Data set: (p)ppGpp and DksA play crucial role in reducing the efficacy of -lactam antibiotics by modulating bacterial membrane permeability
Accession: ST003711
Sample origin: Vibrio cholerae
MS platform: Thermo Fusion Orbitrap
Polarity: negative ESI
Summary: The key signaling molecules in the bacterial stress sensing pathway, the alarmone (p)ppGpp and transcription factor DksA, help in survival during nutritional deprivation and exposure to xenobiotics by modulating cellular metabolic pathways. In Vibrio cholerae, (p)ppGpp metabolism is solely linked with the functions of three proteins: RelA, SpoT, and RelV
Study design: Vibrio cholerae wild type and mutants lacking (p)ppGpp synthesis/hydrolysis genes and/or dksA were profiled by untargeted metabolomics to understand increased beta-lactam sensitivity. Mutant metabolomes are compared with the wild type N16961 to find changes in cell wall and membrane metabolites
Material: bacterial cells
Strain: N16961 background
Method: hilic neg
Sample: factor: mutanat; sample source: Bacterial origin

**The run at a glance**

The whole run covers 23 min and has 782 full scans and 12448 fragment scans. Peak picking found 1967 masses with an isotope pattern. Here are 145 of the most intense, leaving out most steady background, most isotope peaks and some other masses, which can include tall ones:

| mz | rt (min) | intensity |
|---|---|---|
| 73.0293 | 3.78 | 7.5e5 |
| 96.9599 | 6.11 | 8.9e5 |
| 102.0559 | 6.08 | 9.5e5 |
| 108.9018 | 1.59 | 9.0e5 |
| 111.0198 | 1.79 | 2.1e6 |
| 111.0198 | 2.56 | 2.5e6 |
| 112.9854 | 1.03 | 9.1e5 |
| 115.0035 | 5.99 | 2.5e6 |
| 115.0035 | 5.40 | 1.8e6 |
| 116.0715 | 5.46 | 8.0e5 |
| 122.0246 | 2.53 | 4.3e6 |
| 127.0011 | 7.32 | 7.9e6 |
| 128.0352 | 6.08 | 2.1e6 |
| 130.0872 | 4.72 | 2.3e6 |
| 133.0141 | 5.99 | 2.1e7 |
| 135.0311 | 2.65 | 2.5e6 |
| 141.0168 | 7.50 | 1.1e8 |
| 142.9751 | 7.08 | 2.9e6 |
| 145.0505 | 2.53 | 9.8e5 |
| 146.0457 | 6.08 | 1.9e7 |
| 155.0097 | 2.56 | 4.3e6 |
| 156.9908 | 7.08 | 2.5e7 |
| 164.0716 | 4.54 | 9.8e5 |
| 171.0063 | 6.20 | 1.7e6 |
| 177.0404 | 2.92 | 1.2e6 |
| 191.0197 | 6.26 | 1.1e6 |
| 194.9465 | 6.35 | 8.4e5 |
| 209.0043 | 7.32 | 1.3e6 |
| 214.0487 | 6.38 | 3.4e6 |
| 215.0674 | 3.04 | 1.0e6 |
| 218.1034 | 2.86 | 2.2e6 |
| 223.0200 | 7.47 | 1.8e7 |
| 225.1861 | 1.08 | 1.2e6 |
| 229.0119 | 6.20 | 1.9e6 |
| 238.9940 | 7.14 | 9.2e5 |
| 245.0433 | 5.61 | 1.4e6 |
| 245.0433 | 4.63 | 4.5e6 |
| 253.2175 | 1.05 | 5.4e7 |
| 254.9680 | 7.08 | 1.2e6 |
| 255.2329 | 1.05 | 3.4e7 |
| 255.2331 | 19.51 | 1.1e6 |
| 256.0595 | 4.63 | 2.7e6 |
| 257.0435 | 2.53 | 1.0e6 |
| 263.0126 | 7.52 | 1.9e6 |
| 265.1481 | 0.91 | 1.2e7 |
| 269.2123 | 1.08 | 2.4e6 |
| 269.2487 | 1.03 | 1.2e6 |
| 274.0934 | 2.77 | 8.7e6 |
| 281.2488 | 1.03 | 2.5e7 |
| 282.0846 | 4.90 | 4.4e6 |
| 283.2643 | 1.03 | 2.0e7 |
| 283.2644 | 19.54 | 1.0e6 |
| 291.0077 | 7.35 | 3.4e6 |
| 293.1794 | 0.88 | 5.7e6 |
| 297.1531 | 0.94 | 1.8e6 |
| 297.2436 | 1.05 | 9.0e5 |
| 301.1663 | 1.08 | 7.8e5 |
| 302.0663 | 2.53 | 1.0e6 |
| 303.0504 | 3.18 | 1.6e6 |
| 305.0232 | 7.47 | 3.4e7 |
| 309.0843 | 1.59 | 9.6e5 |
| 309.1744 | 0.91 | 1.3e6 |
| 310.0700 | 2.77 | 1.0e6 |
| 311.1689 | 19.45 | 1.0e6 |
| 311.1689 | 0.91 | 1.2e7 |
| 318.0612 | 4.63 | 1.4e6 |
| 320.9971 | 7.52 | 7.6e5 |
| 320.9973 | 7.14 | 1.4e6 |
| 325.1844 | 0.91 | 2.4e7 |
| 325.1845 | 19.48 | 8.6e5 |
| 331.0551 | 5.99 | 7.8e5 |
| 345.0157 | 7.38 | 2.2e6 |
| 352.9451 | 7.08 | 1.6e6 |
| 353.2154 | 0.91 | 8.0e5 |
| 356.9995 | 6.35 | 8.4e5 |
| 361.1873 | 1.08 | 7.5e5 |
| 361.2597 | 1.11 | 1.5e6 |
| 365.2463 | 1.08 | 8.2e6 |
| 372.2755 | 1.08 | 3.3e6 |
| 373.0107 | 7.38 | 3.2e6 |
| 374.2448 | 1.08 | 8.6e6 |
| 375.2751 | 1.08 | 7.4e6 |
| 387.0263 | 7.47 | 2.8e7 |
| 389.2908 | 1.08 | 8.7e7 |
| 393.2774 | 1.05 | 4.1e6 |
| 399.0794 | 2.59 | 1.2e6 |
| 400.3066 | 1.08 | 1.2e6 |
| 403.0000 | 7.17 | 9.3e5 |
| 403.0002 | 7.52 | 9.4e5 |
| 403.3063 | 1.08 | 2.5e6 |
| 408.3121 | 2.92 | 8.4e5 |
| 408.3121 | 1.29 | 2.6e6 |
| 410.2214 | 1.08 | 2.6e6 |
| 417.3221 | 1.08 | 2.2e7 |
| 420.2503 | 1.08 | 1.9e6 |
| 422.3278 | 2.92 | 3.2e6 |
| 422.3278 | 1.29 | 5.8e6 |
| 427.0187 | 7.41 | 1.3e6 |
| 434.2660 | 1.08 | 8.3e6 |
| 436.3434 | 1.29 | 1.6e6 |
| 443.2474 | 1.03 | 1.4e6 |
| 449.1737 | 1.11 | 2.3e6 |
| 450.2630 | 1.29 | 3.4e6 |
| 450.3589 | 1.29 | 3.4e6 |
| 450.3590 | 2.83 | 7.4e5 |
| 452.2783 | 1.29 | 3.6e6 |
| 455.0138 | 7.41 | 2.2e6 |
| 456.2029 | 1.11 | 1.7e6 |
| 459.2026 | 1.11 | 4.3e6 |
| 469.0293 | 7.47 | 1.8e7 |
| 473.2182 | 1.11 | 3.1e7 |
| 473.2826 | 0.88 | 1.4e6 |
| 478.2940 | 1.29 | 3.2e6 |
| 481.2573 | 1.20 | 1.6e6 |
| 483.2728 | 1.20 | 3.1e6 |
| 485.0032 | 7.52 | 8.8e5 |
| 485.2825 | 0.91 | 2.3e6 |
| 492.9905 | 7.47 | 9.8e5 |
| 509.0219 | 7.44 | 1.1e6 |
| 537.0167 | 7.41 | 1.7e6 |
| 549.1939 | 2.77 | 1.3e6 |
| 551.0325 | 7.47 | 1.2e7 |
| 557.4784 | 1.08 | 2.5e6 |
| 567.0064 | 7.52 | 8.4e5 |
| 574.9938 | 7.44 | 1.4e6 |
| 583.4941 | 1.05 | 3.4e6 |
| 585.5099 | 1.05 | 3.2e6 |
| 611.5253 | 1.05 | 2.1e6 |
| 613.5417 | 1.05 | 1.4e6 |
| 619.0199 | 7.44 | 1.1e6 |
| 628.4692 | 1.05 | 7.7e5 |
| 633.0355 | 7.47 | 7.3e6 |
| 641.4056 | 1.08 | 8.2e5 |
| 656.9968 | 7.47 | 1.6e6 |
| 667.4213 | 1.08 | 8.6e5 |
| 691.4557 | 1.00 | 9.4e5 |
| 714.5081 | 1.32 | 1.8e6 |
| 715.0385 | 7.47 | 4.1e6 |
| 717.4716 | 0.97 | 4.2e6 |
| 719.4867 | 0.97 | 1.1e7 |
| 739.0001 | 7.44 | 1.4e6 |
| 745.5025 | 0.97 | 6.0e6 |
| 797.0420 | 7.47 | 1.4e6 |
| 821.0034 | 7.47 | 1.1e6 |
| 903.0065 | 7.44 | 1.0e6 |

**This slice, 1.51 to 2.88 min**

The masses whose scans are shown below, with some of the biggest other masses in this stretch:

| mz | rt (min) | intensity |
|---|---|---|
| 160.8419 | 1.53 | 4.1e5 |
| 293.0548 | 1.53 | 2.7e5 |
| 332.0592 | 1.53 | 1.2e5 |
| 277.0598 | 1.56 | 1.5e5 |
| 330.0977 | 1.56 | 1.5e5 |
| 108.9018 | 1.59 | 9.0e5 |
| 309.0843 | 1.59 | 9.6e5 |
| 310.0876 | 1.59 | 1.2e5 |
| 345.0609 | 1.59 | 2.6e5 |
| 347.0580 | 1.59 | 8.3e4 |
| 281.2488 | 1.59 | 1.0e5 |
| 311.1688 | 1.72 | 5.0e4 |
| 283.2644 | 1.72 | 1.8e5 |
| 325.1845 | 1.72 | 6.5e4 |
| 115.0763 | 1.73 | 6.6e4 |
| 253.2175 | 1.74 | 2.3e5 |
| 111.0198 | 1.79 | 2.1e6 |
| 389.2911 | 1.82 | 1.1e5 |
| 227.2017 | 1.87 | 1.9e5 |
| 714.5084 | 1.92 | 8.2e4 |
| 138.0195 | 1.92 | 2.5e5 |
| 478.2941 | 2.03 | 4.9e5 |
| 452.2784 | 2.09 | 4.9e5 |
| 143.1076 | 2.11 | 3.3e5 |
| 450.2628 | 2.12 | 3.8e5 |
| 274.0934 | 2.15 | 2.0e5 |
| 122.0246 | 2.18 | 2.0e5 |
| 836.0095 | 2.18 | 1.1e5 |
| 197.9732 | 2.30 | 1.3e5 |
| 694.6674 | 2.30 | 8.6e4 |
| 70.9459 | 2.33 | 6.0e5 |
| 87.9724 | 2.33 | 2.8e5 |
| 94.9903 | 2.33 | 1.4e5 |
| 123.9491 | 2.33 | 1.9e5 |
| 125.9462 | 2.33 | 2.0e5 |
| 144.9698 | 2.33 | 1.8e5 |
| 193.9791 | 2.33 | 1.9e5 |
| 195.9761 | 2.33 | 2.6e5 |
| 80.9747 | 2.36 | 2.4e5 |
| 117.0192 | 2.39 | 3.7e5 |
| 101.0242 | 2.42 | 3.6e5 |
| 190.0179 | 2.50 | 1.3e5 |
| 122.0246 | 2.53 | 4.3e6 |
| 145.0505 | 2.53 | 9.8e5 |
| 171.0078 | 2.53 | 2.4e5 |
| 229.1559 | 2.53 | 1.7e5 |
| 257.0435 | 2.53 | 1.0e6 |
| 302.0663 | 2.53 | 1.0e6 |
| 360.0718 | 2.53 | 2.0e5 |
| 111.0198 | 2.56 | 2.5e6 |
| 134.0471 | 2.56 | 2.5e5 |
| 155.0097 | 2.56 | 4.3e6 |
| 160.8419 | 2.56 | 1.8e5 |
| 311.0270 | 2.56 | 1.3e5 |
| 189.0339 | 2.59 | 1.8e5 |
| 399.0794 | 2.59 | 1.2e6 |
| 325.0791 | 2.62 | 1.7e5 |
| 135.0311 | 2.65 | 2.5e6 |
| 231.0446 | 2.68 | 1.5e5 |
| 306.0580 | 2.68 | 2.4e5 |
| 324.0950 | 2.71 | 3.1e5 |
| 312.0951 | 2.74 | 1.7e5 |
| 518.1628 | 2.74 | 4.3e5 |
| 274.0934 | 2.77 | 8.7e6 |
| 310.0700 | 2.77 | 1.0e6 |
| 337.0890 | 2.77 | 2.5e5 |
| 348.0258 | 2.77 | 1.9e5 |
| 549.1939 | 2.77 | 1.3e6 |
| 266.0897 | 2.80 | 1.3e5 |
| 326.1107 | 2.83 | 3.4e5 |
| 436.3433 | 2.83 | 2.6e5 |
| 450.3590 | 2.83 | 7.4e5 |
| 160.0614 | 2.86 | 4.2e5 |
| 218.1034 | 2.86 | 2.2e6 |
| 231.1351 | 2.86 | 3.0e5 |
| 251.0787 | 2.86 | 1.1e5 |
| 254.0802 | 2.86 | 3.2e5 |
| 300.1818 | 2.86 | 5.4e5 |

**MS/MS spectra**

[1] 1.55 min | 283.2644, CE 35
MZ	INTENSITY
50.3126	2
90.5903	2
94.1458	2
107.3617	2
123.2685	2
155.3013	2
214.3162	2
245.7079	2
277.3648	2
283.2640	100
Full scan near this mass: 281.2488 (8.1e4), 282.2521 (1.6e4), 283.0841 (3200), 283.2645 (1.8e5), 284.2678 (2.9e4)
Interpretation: Ion formula probably C18H35O2-. This scan alone may not settle the call.

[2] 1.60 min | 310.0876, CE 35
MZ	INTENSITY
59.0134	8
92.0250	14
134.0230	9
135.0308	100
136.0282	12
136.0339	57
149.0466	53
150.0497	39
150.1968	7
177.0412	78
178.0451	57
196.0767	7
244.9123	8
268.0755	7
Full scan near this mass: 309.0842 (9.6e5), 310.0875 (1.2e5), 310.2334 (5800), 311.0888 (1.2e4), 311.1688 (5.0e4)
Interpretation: Likely formula C12H14N4O6 ([M-H]-, ion C12H13N4O6-). What was isolated is the M+1 isotope of that ion.

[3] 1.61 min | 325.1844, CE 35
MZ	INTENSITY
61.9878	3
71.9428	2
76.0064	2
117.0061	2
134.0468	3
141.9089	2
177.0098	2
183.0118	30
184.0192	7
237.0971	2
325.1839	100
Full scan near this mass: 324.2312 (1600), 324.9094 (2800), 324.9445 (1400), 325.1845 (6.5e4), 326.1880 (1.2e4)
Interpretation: [M-H]- of C18H30O3S; a weak lead is Dodecylbenzenesulfonic acid, CCCCCCCCCCCCc1ccc(S(=O)(=O)O)cc1 or something close to it. This scan alone may not settle the call.
Fragment ions:
  325.1839 C18H29O3S- precursor
  184.0192 C8H8O3S-•
  183.0118 C8H7O3S- (C10H22 lost)

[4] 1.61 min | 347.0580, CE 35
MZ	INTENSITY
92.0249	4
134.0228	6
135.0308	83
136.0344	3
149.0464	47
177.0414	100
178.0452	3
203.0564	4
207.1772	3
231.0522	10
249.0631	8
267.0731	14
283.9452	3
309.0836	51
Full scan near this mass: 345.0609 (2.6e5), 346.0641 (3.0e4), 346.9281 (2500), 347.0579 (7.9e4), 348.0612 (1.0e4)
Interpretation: Likely formula C12H14N4O6 ([M+Cl]-, ion C12H14ClN4O6-). What was isolated is the M+2 isotope of that ion.

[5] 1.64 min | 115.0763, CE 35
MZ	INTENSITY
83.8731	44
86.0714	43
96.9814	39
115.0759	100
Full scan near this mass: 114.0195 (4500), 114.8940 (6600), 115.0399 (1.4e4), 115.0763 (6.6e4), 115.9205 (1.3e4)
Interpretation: Ion formula probably C6H11O2-. This scan alone may not settle the call. Some main peaks are unassigned, so the spectrum may be mixed.

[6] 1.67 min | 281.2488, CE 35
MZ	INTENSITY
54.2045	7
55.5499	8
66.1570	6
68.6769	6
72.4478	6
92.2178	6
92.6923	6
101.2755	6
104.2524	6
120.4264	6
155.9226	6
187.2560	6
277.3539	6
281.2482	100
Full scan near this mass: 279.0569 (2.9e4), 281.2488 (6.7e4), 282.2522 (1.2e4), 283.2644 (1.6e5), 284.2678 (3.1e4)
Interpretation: Ion formula probably C18H33O2-. This scan alone may not settle the call.

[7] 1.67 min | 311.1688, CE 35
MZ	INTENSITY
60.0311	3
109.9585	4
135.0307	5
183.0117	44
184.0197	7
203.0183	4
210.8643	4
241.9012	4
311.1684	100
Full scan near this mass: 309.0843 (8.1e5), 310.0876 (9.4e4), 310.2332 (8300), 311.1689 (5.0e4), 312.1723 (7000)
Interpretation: Ion formula probably C17H27O3S-.
Fragment ions:
  311.1684 C17H27O3S- precursor
  184.0197 C8H8O3S-•
  183.0117 C8H7O3S- (C9H20 lost)
Chance of each structure for C17H28O3S [M-H]-:
  4-undecan-3-ylbenzenesulfonic acid, CCCCCCCCC(CC)c1ccc(S(=O)(=O)O)cc1: 22%
  C11-LAS, CCCCCCC(CCCC)c1ccc(S(=O)(=O)O)cc1: 18%
  4-undecylbenzenesulfonic acid, CCCCCCCCCCCc1ccc(S(=O)(=O)O)cc1: 10%
  4-undecan-2-ylbenzenesulfonic acid, CCCCCCCCCC(C)c1ccc(S(=O)(=O)O)cc1: 5%
  none of these: 45%

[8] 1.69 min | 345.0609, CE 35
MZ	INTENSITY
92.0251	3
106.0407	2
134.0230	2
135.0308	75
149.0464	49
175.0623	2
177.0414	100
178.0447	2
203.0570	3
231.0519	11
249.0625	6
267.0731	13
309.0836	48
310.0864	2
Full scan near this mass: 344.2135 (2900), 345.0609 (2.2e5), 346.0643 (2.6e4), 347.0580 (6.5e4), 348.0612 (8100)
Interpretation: Likely formula C12H14N4O6 ([M+Cl]-, ion C12H14ClN4O6-).
Fragment ions:
  309.0836 C12H13N4O6- (HCl lost)
  267.0731 C10H11N4O5- (C2H3ClO lost)
  249.0625 C10H9N4O4- (C2H5ClO2 lost)
  231.0519 C10H7N4O3-
  177.0414 C7H5N4O2- (C5H9ClO4 lost)
  149.0464 C6H5N4O- (C6H9ClO5 lost)
  135.0308 C5H3N4O-
Chance of each structure for C12H14N4O6 [M+Cl]-:
  CC(=O)OCC1OC(n2cnc3c(=O)[nH]cnc32)C(O)C1O: 10%
  none of these: 90%

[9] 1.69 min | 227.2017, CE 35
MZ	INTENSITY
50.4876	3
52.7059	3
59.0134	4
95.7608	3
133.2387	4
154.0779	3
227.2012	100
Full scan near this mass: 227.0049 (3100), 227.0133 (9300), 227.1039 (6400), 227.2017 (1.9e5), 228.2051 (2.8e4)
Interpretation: Ion formula C14H27O2-; adduct and structure open. This scan alone may not settle the call.

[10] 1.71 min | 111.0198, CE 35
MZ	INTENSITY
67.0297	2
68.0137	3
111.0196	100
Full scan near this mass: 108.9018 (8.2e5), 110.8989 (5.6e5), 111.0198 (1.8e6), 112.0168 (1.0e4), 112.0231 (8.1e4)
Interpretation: Likely formula C4H4N2O2 ([M-H]-, ion C4H3N2O2-).
Fragment ions:
  111.0196 C4H3N2O2- precursor
  68.0137 C3H2NO- (HNCO lost)
  67.0297 C3H3N2- (CO2 lost)
Chance of each structure for C4H4N2O2 [M-H]-:
  Uracil, O=c1cc[nH]c(=O)[nH]1: 15%
  4-hydroxy-1H-pyrimidin-6-one, O=c1cc(O)nc[nH]1: 4%
  4-methanimidoyl-3H-1,3-oxazol-2-one, N=Cc1coc(=O)[nH]1: 3%
  none of these: 78%

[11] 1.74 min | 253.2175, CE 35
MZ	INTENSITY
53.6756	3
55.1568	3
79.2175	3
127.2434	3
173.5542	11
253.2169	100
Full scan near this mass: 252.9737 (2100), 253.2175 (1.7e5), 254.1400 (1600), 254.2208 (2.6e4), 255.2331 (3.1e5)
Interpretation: Ion formula probably C16H29O2-. This scan alone may not settle the call.

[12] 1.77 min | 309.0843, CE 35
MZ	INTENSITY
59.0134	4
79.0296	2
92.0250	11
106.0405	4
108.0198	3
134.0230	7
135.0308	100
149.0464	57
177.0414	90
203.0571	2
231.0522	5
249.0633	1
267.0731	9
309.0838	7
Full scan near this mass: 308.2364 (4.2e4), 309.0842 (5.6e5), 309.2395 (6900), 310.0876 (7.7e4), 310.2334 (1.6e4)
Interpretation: Elutes with scan 8, and the two masses fit one molecule, C12H14N4O6, as [M+Cl]- there and [M-H]- here. So this ion is probably C12H13N4O6-.
Fragment ions:
  309.0838 C12H13N4O6- precursor
  267.0731 C10H11N4O5- (C2H2O lost)
  231.0522 C10H7N4O3- (C2H6O3 lost)
  177.0414 C7H5N4O2- (C5H8O4 lost)
  149.0464 C6H5N4O- (C6H8O5 lost)
  135.0308 C5H3N4O- (C7H10O5 lost)
  92.0250 C4H2N3-

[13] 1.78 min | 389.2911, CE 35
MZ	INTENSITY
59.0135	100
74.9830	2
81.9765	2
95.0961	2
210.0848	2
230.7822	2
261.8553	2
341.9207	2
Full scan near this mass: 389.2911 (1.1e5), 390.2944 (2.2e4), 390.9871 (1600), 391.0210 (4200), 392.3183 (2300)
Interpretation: Ion formula C21H41O6-; adduct and structure open.
Fragment ions:
  59.0135 C2H3O2-

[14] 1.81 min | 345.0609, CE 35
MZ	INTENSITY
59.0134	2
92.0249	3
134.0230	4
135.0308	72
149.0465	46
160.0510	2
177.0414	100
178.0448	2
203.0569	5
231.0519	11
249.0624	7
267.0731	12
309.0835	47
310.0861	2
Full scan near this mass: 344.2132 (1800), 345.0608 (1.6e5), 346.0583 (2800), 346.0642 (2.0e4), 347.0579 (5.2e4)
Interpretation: Likely formula C12H14N4O6 ([M+Cl]-, ion C12H14ClN4O6-).
Fragment ions:
  309.0835 C12H13N4O6- (HCl lost)
  267.0731 C10H11N4O5- (C2H3ClO lost)
  249.0624 C10H9N4O4- (C2H5ClO2 lost)
  231.0519 C10H7N4O3-
  203.0569 C9H7N4O2- (C3H7ClO4 lost)
  177.0414 C7H5N4O2- (C5H9ClO4 lost)
  149.0465 C6H5N4O- (C6H9ClO5 lost)
  135.0308 C5H3N4O-
Chance of each structure for C12H14N4O6 [M+Cl]-:
  CC(=O)OCC1OC(n2cnc3c(=O)[nH]cnc32)C(O)C1O: 10%
  none of these: 90%

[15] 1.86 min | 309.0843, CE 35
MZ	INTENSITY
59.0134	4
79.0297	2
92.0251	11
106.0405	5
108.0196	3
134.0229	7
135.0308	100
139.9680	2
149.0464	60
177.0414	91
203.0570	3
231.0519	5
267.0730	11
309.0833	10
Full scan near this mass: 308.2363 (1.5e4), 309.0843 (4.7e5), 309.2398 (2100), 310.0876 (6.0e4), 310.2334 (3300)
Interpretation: Comes out with scan 8, and together they fit one molecule, C12H14N4O6, as [M+Cl]- there and [M-H]- here. That would make the ion C12H13N4O6-.
Fragment ions:
  309.0833 C12H13N4O6- precursor
  267.0730 C10H11N4O5- (C2H2O lost)
  231.0519 C10H7N4O3- (C2H6O3 lost)
  177.0414 C7H5N4O2- (C5H8O4 lost)
  149.0464 C6H5N4O- (C6H8O5 lost)
  135.0308 C5H3N4O- (C7H10O5 lost)
  106.0405 C5H4N3-
  92.0251 C4H2N3-
  59.0134 C2H3O2-
Chance of each structure for C12H14N4O6 [M-H]-:
  CC(=O)OCC1OC(n2cnc3c(=O)[nH]cnc32)C(O)C1O: 22%
  none of these: 78%

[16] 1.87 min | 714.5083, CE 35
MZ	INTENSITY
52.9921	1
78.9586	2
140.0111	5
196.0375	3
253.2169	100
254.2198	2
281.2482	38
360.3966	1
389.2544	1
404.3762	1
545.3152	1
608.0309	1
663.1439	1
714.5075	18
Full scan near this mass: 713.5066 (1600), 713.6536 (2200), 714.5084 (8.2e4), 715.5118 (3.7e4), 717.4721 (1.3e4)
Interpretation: Lipid: PE 16:1_18:1 (C39H74NO8P, [M-H]-). Double-bond positions are not determined.
Fragment ions:
  714.5075 C39H73NO8P- precursor
  281.2482 C18H33O2-
  253.2169 C16H29O2-
  140.0111 C2H7NO4P-

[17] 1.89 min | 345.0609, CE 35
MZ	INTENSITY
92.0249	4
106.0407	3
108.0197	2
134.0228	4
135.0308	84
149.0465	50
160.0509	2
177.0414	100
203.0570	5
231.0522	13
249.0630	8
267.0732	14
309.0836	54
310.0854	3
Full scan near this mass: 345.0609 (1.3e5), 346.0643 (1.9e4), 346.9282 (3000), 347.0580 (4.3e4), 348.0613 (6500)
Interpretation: Likely formula C12H14N4O6 ([M+Cl]-, ion C12H14ClN4O6-).
Fragment ions:
  309.0836 C12H13N4O6- (HCl lost)
  267.0732 C10H11N4O5- (C2H3ClO lost)
  231.0522 C10H7N4O3-
  203.0570 C9H7N4O2- (C3H7ClO4 lost)
  177.0414 C7H5N4O2- (C5H9ClO4 lost)
  149.0465 C6H5N4O- (C6H9ClO5 lost)
  135.0308 C5H3N4O-
Chance of each structure for C12H14N4O6 [M+Cl]-:
  CC(=O)OCC1OC(n2cnc3c(=O)[nH]cnc32)C(O)C1O: 10%
  none of these: 90%

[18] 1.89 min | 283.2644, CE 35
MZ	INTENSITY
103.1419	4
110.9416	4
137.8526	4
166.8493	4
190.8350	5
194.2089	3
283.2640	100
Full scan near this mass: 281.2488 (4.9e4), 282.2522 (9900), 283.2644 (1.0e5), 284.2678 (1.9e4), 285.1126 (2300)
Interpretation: Ion formula probably C18H35O2-.

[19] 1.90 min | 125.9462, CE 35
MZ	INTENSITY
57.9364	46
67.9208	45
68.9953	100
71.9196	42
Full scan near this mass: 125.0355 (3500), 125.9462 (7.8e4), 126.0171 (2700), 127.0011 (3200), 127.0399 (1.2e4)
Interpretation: Likely inorganic or metal-containing ion.

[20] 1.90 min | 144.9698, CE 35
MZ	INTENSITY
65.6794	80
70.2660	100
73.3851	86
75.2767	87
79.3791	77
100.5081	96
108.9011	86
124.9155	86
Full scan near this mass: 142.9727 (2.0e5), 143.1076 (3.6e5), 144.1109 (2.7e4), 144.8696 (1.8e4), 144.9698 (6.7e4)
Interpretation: Likely inorganic or metal-containing ion. This scan alone may not settle the call.

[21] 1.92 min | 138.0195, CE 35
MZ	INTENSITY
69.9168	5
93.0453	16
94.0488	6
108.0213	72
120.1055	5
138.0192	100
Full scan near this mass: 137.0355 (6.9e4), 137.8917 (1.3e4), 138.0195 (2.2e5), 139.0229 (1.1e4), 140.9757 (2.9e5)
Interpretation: Likely formula C6H5NO3 ([M-H]-, ion C6H4NO3-).

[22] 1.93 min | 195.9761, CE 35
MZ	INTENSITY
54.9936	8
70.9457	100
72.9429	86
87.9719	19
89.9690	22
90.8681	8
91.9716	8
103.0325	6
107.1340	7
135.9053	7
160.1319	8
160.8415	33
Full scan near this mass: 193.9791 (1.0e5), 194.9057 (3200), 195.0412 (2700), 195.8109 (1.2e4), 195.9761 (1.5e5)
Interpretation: Likely inorganic or metal-containing ion.

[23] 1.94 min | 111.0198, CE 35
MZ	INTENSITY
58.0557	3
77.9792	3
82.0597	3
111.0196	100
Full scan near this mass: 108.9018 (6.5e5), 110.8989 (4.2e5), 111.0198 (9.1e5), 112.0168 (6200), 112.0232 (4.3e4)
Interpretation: Ion formula C4H3N2O2-; adduct and structure open. This scan alone may not settle the call.

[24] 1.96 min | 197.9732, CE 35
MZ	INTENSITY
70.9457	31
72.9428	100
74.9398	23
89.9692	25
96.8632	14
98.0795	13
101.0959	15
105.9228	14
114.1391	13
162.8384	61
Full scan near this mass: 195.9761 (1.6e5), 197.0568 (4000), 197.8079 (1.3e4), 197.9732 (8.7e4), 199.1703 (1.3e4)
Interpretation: Likely inorganic or metal-containing ion.

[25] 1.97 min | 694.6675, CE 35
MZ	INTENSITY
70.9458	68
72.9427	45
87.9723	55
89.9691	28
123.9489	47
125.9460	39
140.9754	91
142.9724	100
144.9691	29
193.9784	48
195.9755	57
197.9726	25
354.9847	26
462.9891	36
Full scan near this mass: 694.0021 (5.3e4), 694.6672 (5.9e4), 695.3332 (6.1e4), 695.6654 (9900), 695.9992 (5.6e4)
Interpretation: Likely inorganic or metal-containing ion. The spectrum may be mixed.

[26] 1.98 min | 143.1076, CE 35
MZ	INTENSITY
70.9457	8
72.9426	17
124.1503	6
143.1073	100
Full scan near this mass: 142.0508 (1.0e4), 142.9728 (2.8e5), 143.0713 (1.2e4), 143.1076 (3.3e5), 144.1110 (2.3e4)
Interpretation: Ion formula C8H15O2-; adduct and structure open. This scan alone may not settle the call.

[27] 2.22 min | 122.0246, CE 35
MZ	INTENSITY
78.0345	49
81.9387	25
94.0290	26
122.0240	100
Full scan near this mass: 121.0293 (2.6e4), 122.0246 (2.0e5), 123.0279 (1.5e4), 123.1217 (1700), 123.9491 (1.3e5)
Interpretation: Likely formula C6H5NO2 ([M-H]-, ion C6H4NO2-).
Fragment ions:
  122.0240 C6H4NO2- precursor
  94.0290 C5H4NO- (CO lost)
  78.0345 C5H4N- (CO2 lost)
Chance of each structure for C6H5NO2 [M-H]-:
  Isonicotinic acid, O=C(O)c1ccncc1: 26%
  nicotinic acid, O=C(O)c1cccnc1: 9%
  none of these: 65%

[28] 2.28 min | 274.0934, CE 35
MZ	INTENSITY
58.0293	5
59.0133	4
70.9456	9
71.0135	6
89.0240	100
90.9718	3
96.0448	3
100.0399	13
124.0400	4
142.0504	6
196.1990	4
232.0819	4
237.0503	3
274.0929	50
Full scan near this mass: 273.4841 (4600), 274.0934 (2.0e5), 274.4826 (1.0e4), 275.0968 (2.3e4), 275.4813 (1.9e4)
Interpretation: Ion formula C11H16NO7-; adduct and structure open.
Fragment ions:
  274.0929 C11H16NO7- precursor
  142.0504 C6H8NO3- (C5H8O4 lost)
  124.0400 C6H6NO2- (C5H10O5 lost)
  100.0399 C4H6NO2- (C7H10O5 lost)
  89.0240 C3H5O3- (C8H11NO4 lost)
  71.0135 C3H3O2-
  59.0133 C2H3O2-
  58.0293 C2H4NO-

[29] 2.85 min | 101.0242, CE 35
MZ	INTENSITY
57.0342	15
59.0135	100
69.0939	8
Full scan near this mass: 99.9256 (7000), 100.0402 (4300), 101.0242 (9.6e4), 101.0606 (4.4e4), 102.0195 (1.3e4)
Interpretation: Ion formula probably C4H5O3-.
Fragment ions:
  59.0135 C2H3O2- (C2H2O lost)
  57.0342 C3H5O- (CO2 lost)

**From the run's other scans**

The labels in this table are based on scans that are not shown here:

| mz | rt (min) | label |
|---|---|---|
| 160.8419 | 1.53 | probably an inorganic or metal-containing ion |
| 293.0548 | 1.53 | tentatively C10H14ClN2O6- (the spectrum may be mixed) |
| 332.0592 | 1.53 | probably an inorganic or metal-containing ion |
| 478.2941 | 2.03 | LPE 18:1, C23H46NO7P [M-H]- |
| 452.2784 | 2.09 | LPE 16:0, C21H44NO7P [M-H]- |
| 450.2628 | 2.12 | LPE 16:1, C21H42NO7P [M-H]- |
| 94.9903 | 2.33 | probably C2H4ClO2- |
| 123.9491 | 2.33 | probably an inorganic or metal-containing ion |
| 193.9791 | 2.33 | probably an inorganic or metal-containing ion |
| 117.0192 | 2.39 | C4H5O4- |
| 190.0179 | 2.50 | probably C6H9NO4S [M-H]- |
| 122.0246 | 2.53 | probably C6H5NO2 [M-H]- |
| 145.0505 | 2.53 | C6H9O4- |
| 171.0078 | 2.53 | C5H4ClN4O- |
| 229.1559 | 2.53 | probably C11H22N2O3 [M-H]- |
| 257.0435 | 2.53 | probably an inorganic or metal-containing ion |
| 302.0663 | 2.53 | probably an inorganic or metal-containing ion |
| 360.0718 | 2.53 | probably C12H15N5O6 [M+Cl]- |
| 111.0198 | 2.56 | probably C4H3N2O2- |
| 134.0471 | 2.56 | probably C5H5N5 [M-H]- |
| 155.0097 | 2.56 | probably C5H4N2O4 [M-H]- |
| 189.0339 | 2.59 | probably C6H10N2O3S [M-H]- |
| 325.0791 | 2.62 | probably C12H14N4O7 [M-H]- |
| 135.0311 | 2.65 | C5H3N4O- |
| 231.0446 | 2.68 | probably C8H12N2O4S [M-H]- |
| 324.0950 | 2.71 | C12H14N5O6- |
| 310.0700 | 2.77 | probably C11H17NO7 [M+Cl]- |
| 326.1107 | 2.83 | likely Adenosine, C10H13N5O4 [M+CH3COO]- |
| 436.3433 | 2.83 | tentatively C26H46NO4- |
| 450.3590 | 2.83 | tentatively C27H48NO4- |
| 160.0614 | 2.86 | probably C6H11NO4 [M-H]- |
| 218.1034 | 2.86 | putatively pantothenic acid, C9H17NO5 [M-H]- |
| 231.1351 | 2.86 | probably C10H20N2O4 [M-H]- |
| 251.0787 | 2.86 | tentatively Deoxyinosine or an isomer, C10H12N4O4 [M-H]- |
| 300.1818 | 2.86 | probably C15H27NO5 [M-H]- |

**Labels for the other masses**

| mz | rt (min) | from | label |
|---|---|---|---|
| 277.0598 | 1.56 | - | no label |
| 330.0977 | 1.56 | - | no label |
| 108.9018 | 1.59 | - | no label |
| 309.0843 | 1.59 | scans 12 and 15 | probably C12H14N4O6 [M-H]- |
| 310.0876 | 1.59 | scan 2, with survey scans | probably an isotope peak of 309.0843 |
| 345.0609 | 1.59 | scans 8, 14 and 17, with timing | probably [M+Cl]- of the molecule that gives 309.0843 (C12H14N4O6) |
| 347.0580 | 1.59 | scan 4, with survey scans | probably an isotope peak of 345.0609 |
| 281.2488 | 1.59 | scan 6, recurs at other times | tentatively C18H33O2- (perhaps background, or a peak's tail) |
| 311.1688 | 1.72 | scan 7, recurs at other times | tentatively C17H27O3S- (perhaps background, or a peak's tail) |
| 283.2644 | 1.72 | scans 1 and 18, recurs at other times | tentatively C18H35O2- (perhaps background, or a peak's tail) |
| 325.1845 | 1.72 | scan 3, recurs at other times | tentatively Dodecylbenzenesulfonic acid or an isomer, C18H30O3S [M-H]-, usually a lab contaminant (perhaps background, or a peak's tail) |
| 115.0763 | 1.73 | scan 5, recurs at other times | tentatively C6H11O2- (the spectrum may be mixed) (perhaps background, or a peak's tail) |
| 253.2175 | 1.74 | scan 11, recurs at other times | tentatively C16H29O2- (perhaps background, or a peak's tail) |
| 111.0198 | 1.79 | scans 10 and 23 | probably C4H4N2O2 [M-H]- |
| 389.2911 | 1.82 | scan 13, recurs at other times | C21H41O6- (perhaps background, or a peak's tail) |
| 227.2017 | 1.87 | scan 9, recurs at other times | probably C14H27O2- (perhaps background, or a peak's tail) |
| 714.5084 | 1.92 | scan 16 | PE 16:1_18:1, C39H74NO8P [M-H]- |
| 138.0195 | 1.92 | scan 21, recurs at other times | probably C6H5NO3 [M-H]- (perhaps background, or a peak's tail) |
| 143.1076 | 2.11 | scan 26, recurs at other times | probably C8H15O2- (perhaps background, or a peak's tail) |
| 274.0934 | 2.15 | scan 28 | C11H16NO7- |
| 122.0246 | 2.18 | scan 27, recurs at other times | probably C6H5NO2 [M-H]- (perhaps background, or a peak's tail) |
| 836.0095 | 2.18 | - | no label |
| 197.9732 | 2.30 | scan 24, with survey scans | probably an isotope peak of 195.9761 |
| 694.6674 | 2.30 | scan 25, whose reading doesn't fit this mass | no label |
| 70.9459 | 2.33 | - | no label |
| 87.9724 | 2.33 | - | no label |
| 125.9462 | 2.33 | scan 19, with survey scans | probably an isotope peak of 123.9491 |
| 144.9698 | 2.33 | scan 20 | probably an inorganic or metal-containing ion |
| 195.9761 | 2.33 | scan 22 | probably an inorganic or metal-containing ion |
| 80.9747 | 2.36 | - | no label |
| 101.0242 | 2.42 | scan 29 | tentatively C4H5O3- |
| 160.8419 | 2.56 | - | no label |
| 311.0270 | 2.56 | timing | probably [2M-H]- of the molecule that gives 155.0097 (C5H4N2O4) |
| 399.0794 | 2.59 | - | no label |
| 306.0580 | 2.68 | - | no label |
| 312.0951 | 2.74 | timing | probably [M+HCOO]- of the molecule that gives 326.1107 (likely Adenosine) |
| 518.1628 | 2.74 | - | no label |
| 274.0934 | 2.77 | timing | probably [M-H]- of the molecule that gives 310.0700 (C11H17NO7) |
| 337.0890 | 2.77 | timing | probably [M+NO3]- of the molecule that gives 310.0700 (C11H17NO7) |
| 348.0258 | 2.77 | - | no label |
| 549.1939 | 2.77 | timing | probably [2M-H]- of the molecule that gives 310.0700 (C11H17NO7) |
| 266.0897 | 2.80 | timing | probably [M-H]- of the molecule that gives 326.1107 (likely Adenosine) |
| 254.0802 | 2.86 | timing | probably [M+Cl]- of the molecule that gives 218.1034 (putatively pantothenic acid) |

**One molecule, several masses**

- At 1.59 min, 2 masses probably come from one molecule, C12H14N4O6: 309.0843 [M-H]- and 345.0609 [M+Cl]-.
- At 2.56 min, 2 masses probably come from one molecule, C5H4N2O4: 155.0097 [M-H]- and 311.0270 [2M-H]-.
- At 2.77 min, 4 masses probably come from one molecule, C11H17NO7: 310.0700 [M+Cl]-, 274.0934 [M-H]-, 337.0890 [M+NO3]- and 549.1939 [2M-H]-.
- At 2.83 min, 3 masses probably come from one molecule, likely Adenosine (C10H13N5O4): 326.1107 [M+CH3COO]-, 266.0897 [M-H]- and 312.0951 [M+HCOO]-.
- At 2.86 min, 2 masses probably come from one molecule, putatively pantothenic acid (C9H17NO5): 218.1034 [M-H]- and 254.0802 [M+Cl]-.